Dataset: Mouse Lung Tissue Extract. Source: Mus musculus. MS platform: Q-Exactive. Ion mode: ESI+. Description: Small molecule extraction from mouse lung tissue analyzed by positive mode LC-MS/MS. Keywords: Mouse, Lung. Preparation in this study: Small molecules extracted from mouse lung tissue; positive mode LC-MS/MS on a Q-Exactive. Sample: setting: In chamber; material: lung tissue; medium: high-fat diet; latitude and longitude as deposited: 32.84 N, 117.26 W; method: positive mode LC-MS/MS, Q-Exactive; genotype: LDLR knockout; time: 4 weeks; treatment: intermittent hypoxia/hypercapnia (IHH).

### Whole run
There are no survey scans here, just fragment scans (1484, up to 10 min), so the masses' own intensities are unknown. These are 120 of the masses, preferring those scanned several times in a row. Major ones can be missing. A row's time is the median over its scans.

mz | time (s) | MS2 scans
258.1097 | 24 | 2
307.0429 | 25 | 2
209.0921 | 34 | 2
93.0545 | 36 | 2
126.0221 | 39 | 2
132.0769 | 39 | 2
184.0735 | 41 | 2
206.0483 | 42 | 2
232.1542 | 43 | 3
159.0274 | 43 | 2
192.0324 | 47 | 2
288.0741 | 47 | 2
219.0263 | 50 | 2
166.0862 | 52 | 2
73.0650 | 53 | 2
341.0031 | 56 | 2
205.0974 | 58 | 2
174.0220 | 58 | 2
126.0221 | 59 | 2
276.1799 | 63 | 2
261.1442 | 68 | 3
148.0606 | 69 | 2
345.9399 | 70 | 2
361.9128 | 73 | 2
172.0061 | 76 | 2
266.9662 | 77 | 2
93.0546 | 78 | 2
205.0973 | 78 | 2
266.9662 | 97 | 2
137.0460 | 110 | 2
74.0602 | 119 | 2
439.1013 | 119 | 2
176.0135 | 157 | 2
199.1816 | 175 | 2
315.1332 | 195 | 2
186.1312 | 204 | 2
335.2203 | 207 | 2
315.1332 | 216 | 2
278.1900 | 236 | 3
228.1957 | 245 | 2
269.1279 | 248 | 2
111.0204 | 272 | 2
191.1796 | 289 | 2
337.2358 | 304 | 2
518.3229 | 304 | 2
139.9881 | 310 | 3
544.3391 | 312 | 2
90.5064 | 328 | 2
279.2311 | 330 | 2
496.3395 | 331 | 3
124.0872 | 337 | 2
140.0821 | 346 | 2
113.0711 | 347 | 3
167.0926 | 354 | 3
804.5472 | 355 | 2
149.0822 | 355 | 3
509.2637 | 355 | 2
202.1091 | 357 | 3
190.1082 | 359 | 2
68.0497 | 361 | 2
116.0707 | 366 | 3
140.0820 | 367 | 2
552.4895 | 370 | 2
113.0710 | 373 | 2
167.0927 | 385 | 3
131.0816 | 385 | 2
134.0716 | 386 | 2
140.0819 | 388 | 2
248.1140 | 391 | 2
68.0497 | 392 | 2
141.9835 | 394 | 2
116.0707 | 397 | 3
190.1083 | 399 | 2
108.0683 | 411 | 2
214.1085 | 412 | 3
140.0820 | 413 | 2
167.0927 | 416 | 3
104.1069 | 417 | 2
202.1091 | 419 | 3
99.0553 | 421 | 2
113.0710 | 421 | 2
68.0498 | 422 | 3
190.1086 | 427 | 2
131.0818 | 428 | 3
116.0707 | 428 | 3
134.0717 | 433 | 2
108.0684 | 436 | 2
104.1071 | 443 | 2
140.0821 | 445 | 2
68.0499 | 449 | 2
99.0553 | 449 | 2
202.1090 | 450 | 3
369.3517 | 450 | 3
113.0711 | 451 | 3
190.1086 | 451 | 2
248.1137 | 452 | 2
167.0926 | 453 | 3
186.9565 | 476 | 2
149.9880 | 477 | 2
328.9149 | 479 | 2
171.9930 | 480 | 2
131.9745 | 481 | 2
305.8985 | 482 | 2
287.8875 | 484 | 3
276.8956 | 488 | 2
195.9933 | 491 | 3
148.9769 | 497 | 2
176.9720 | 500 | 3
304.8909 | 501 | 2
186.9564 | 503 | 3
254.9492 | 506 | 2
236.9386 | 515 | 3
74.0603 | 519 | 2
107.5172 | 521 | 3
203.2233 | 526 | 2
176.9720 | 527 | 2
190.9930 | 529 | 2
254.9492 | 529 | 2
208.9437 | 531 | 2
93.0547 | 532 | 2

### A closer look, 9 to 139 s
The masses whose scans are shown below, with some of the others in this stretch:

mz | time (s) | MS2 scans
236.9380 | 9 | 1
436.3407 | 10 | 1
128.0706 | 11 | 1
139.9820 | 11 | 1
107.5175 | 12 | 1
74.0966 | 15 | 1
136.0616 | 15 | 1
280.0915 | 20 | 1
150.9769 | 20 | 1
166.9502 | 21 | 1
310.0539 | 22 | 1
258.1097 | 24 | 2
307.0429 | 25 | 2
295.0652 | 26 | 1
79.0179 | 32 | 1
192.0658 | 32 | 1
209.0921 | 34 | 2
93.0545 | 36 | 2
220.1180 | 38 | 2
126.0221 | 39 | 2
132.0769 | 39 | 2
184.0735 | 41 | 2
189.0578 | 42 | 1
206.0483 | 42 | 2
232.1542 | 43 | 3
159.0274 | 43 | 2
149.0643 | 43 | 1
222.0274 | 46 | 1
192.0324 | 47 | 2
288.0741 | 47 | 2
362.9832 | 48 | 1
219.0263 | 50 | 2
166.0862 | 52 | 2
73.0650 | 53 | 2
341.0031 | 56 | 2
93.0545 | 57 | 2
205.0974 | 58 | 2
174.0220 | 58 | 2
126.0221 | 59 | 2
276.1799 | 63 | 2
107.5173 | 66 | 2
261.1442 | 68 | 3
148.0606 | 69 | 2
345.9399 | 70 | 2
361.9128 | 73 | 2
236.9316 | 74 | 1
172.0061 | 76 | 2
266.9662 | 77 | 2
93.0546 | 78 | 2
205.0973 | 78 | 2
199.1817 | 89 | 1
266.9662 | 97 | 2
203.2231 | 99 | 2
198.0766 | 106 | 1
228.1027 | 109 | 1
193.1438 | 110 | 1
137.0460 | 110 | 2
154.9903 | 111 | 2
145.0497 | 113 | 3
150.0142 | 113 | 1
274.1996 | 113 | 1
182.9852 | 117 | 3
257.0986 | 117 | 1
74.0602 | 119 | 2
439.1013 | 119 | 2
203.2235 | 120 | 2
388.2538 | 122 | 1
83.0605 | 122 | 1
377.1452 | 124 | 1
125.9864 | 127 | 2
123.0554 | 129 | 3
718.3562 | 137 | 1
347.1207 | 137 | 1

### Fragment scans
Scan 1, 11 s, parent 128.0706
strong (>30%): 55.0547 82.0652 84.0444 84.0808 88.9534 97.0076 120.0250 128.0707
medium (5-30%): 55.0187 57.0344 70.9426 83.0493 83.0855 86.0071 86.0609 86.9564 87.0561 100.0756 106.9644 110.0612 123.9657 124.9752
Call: Likely formula C6H9NO2 ([M+H]+, ion C6H10NO2+).

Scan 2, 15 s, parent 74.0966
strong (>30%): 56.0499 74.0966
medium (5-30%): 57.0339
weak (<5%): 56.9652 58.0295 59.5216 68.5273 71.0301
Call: Ion formula probably C4H12N+.

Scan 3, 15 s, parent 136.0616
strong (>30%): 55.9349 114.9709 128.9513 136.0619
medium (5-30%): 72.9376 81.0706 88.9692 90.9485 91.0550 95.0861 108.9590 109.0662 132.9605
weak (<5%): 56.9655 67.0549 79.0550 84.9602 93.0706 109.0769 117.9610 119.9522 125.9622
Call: Ion formula probably C5H6N5+. The call may need more than this one scan. Much of the strong signal is not assigned to this ion.

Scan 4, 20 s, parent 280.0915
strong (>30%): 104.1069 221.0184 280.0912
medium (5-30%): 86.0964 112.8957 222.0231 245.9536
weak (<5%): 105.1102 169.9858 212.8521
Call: [M+Na]+ of C8H20NO6P; best candidate, uncertain: Glycero-3-phosphocholine, C[N+](C)(C)CCOP(=O)([O-])OCC(O)CO. Another ion of the same compound would help confirm this. (p = 0.55).
Peaks: 86.0964 C5H12N+; 104.1069 C5H14NO+; 221.0184 C5H11NaO6P+ loss of C3H9N; 280.0912 C8H20NNaO6P+ (precursor)

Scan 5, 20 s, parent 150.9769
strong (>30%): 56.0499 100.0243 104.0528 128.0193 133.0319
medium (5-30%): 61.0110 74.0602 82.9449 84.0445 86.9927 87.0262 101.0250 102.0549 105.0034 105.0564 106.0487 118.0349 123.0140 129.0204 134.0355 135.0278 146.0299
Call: Unknown.

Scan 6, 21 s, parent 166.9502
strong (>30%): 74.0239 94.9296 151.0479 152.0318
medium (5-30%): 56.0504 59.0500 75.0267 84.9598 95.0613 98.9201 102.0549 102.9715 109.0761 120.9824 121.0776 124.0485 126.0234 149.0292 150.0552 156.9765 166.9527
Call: Not annotated.

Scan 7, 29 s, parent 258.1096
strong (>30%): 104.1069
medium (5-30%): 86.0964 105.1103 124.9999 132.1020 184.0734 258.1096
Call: Comes out with scan 4, and together they fit one molecule, C8H20NO6P, as [M+Na]+ there and [M+H]+ here. C8H20NO6P, seen as [M+H]+. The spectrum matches Glycero-3-phosphocholine, C[N+](C)(C)CCOP(=O)([O-])OCC(O)CO (MSI level 2).
Peaks: 86.0964 C5H12N+; 104.1069 C5H14NO+; 124.9999 C2H6O4P+; 184.0734 C5H15NO4P+ loss of C3H6O2; 258.1096 C8H21NO6P+ (precursor)

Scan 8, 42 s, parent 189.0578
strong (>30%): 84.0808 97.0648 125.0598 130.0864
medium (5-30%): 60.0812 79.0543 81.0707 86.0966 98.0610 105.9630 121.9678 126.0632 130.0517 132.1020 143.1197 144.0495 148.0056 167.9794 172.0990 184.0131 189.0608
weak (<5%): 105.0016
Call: Low-mass fragments fit 81.0707 C6H9+, 79.0543 C6H7+.

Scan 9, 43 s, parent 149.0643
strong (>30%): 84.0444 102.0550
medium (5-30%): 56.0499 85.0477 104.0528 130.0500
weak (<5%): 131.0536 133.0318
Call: Unknown.

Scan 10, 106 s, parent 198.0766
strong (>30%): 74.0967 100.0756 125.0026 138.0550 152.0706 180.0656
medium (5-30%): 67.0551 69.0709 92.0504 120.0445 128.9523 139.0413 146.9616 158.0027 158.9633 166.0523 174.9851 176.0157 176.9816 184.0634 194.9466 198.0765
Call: Ion formula probably C9H12NO4+. Possibly formed in the source.

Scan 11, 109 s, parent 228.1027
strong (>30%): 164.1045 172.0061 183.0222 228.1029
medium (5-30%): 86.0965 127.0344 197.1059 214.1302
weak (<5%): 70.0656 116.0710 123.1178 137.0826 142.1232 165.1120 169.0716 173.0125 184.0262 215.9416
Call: Ion formula probably C9H19NNaO2S+.

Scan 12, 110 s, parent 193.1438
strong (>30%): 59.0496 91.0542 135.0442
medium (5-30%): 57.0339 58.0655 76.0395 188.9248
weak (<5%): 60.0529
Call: Likely formula C9H20O4 ([M+H]+, ion C9H21O4+). (p = 0.76). Likely class: Organooxygen compounds.
Structure candidates for C9H20O4 [M+H]+, most likely first: 2-[2-(2-hydroxypropoxy)propoxy]propan-1-ol, CC(O)COC(C)COC(C)CO, p=0.11; 2-[2-(3-hydroxypropoxy)propoxy]propan-1-ol, CC(CO)OCC(C)OCCCO, p=0.04; none of these, p=0.85
Peaks: 57.0339 C3H5O+; 59.0496 C3H7O+; 91.0542 C7H7+

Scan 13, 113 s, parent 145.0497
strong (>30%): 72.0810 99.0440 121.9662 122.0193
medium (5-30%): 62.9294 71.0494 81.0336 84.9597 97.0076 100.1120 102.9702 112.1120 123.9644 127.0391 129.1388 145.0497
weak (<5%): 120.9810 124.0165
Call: Composition C6H9O4+; not identified further. Much of the strong signal is not assigned to this ion.

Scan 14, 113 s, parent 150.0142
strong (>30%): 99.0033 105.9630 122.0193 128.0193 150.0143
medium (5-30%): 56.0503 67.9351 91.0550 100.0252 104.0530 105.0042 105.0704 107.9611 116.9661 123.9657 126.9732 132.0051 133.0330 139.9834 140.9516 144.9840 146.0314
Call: Precursor loses CO to 122.0193.

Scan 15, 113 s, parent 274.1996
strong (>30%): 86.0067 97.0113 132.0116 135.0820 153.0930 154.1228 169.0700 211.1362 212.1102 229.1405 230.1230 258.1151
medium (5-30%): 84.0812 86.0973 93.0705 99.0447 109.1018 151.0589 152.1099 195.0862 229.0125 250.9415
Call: Ion formula probably C14H28NO4+. The call may need more than this one scan. Much of the strong signal is not assigned to this ion.

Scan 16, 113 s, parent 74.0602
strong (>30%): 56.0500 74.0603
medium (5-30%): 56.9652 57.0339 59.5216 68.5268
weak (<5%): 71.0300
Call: Likely formula C3H7NO ([M+H]+, ion C3H8NO+). (p = 0.99).
Structure candidates for C3H7NO [M+H]+, most likely first: Aminoacetone, CC(=O)CN, p=0.26; Propanamide, CCC(N)=O, p=0.04; 3-Aminopropanal, NCCC=O, p=0.03; none of these, p=0.67
Peaks: 56.0500 C3H6N+ loss of H2O; 57.0339 C3H5O+ loss of NH3; 74.0603 C3H8NO+ (precursor)

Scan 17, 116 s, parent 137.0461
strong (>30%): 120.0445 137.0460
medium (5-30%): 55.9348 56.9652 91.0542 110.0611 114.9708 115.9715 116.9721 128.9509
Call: Ion formula probably C5H5N4O+. This scan alone may not settle the call.

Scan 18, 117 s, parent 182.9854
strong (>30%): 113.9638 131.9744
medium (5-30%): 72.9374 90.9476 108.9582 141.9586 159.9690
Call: Likely inorganic or metal-containing ion. (p = 0.80)

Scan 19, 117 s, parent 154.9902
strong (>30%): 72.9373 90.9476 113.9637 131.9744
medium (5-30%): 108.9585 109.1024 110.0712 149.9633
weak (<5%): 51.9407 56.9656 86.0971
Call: Likely inorganic or metal-containing ion. (p = 0.80)

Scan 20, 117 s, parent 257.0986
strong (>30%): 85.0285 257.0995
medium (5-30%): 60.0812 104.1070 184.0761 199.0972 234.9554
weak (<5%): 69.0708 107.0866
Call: Likely formula C10H18O6 ([M+Na]+, ion C10H18NaO6+). Another ion of the same compound would help confirm this. (p = 0.78).
Peaks: 69.0708 C5H9+; 85.0285 C4H5O2+; 107.0866 C8H11+; 199.0972 C10H15O4+; 257.0995 C10H18NaO6+ (precursor)

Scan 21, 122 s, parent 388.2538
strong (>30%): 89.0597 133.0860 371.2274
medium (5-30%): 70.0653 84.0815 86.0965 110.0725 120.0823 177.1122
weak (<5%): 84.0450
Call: Likely Octaethylene glycol, OCCOCCOCCOCCOCCOCCOCCOCCO (C16H34O9, [M+NH4]+). (p = 0.88). Likely class: Organooxygen compounds.
Structure candidates for C16H34O9 [M+NH4]+, most likely first: Octaethylene glycol, OCCOCCOCCOCCOCCOCCOCCOCCO, p=0.88; none of these, p=0.12
Peaks: 89.0597 C4H9O2+ (piece *CCOCCO); 133.0860 C6H13O3+ (piece *CCOCCOCCO); 177.1122 C8H17O4+ (piece *CCOCCOCCOCCO); 371.2274 C16H35O9+ loss of NH3

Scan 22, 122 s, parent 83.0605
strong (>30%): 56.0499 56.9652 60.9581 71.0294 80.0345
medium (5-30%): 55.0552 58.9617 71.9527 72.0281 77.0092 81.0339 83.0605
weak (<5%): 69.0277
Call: Ion formula probably C4H7N2+. The call may need more than this one scan. Much of the strong signal is not assigned to this ion.

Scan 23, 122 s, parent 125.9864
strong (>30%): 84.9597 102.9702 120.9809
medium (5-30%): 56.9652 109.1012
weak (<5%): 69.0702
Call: Likely calcium adduct ion: CaC3H4NO2+. (p = 0.79)

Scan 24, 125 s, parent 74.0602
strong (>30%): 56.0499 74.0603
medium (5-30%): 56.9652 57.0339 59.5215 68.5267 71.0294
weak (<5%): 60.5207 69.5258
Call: Likely formula C3H7NO ([M+H]+, ion C3H8NO+). (p = 0.99).
Structure candidates for C3H7NO [M+H]+, most likely first: Aminoacetone, CC(=O)CN, p=0.26; Propanamide, CCC(N)=O, p=0.04; 3-Aminopropanal, NCCC=O, p=0.03; none of these, p=0.67
Peaks: 56.0499 C3H6N+ loss of H2O; 57.0339 C3H5O+ loss of NH3; 74.0603 C3H8NO+ (precursor)

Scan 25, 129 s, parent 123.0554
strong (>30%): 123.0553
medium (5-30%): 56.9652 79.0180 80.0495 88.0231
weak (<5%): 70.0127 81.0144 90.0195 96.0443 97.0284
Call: Likely formula C6H6N2O ([M+H]+, ion C6H7N2O+). (p = 0.97). Likely class: Pyridines and derivatives.
Structure candidates for C6H6N2O [M+H]+, most likely first: Nicotinamide, NC(=O)c1cccnc1, p=0.42; none of these, p=0.58
Peaks: 79.0180 C5H3O+ loss of CH4N2; 80.0495 C5H6N+ loss of HNCO; 96.0443 C5H6NO+ loss of HCN; 123.0553 C6H7N2O+ (precursor)

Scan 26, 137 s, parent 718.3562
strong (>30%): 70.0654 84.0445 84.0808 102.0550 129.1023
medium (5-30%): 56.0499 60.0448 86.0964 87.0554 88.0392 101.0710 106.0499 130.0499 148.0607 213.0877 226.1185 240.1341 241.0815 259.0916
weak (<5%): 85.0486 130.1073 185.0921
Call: Low-mass fragments fit 130.0499 C5H8NO3+, 106.0499 C3H8NO3+, 102.0550 C4H8NO2+, 101.0710 C4H9N2O+, 88.0392 C3H6NO2+, 87.0554 C3H7N2O+, 86.0964 C5H12N+, 84.0808 C5H10N+, 84.0445 C4H6NO+, 70.0654 C4H8N+, 60.0448 C2H6NO+, 56.0499 C3H6N+.

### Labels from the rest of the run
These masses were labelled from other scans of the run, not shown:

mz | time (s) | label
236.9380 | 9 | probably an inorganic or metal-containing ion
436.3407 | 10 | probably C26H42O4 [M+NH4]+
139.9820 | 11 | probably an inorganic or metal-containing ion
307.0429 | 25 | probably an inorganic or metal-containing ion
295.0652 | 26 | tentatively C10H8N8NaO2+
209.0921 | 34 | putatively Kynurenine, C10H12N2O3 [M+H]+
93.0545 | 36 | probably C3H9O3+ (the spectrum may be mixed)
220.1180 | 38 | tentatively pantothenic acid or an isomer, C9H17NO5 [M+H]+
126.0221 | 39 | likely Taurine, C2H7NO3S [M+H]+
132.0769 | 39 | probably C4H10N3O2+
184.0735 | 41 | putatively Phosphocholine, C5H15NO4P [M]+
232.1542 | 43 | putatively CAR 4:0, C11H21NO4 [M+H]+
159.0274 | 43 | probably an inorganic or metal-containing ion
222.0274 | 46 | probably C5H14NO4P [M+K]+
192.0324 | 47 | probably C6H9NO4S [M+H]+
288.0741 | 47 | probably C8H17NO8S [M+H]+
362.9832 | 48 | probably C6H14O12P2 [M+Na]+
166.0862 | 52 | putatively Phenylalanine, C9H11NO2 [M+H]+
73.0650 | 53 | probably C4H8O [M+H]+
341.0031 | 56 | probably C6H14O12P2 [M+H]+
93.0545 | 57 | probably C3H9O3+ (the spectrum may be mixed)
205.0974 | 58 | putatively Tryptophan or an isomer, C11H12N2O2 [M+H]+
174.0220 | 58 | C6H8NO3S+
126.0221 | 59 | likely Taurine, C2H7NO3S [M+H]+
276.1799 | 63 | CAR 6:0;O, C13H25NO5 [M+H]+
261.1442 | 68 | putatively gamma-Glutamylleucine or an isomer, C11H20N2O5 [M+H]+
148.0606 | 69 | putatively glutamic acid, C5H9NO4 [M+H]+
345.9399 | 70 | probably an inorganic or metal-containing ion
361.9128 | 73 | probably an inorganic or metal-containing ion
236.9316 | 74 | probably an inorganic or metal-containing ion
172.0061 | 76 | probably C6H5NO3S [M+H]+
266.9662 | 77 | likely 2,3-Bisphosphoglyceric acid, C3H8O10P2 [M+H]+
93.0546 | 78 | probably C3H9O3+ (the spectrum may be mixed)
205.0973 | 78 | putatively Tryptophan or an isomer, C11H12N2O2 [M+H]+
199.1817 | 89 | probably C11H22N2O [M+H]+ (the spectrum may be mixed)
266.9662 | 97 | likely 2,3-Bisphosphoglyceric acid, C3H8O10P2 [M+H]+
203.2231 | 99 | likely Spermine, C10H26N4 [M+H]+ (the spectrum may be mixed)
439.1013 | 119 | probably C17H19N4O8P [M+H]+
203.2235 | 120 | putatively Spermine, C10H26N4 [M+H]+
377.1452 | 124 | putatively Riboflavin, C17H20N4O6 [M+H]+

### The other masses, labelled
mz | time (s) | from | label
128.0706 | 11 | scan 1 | probably C6H9NO2 [M+H]+
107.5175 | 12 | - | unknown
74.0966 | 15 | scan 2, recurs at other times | tentatively C4H12N+ (perhaps background, or a peak's tail)
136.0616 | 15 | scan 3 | tentatively C5H6N5+ (the spectrum may be mixed)
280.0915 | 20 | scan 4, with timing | probably [M+Na]+ of the molecule that gives 258.1097 (putatively Glycero-3-phosphocholine)
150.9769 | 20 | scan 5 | unknown
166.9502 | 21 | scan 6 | unknown
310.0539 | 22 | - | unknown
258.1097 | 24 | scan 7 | putatively Glycero-3-phosphocholine, C8H20NO6P [M+H]+
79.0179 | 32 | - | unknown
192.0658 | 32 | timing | probably [M+H-NH3]+ of the molecule that gives 209.0921 (putatively Kynurenine)
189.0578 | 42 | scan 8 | unknown
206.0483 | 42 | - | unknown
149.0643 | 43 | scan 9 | unknown
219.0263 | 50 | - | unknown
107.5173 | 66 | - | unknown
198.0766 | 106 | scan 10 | tentatively C9H12NO4+
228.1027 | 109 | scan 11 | tentatively C9H19NNaO2S+
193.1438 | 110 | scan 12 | probably C9H20O4 [M+H]+
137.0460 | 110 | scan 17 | tentatively C5H5N4O+
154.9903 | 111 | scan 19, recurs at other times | probably an inorganic or metal-containing ion (perhaps background, or a peak's tail)
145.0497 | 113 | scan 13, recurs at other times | probably C6H9O4+ (the spectrum may be mixed) (perhaps background, or a peak's tail)
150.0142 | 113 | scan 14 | unknown
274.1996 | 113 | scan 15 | tentatively C14H28NO4+ (the spectrum may be mixed)
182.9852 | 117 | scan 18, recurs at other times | probably an inorganic or metal-containing ion (perhaps background, or a peak's tail)
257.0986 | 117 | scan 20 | probably C10H18O6 [M+Na]+
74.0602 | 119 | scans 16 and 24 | probably C3H7NO [M+H]+
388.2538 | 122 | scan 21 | likely Octaethylene glycol, C16H34O9 [M+NH4]+, usually a lab contaminant
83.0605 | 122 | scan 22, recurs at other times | tentatively C4H7N2+ (the spectrum may be mixed) (perhaps background, or a peak's tail)
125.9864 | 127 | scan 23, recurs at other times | probably a calcium adduct ion (perhaps background, or a peak's tail)
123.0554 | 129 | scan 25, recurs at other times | probably C6H6N2O [M+H]+ (perhaps background, or a peak's tail)
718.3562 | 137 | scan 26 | unknown
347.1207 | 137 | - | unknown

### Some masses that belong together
- At 24 s, 2 masses probably come from one molecule, putatively Glycero-3-phosphocholine (C8H20NO6P): 258.1097 [M+H]+ and 280.0915 [M+Na]+.
- At 34 s, 2 masses probably come from one molecule, putatively Kynurenine (C10H12N2O3): 209.0921 [M+H]+ and 192.0658 [M+H-NH3]+.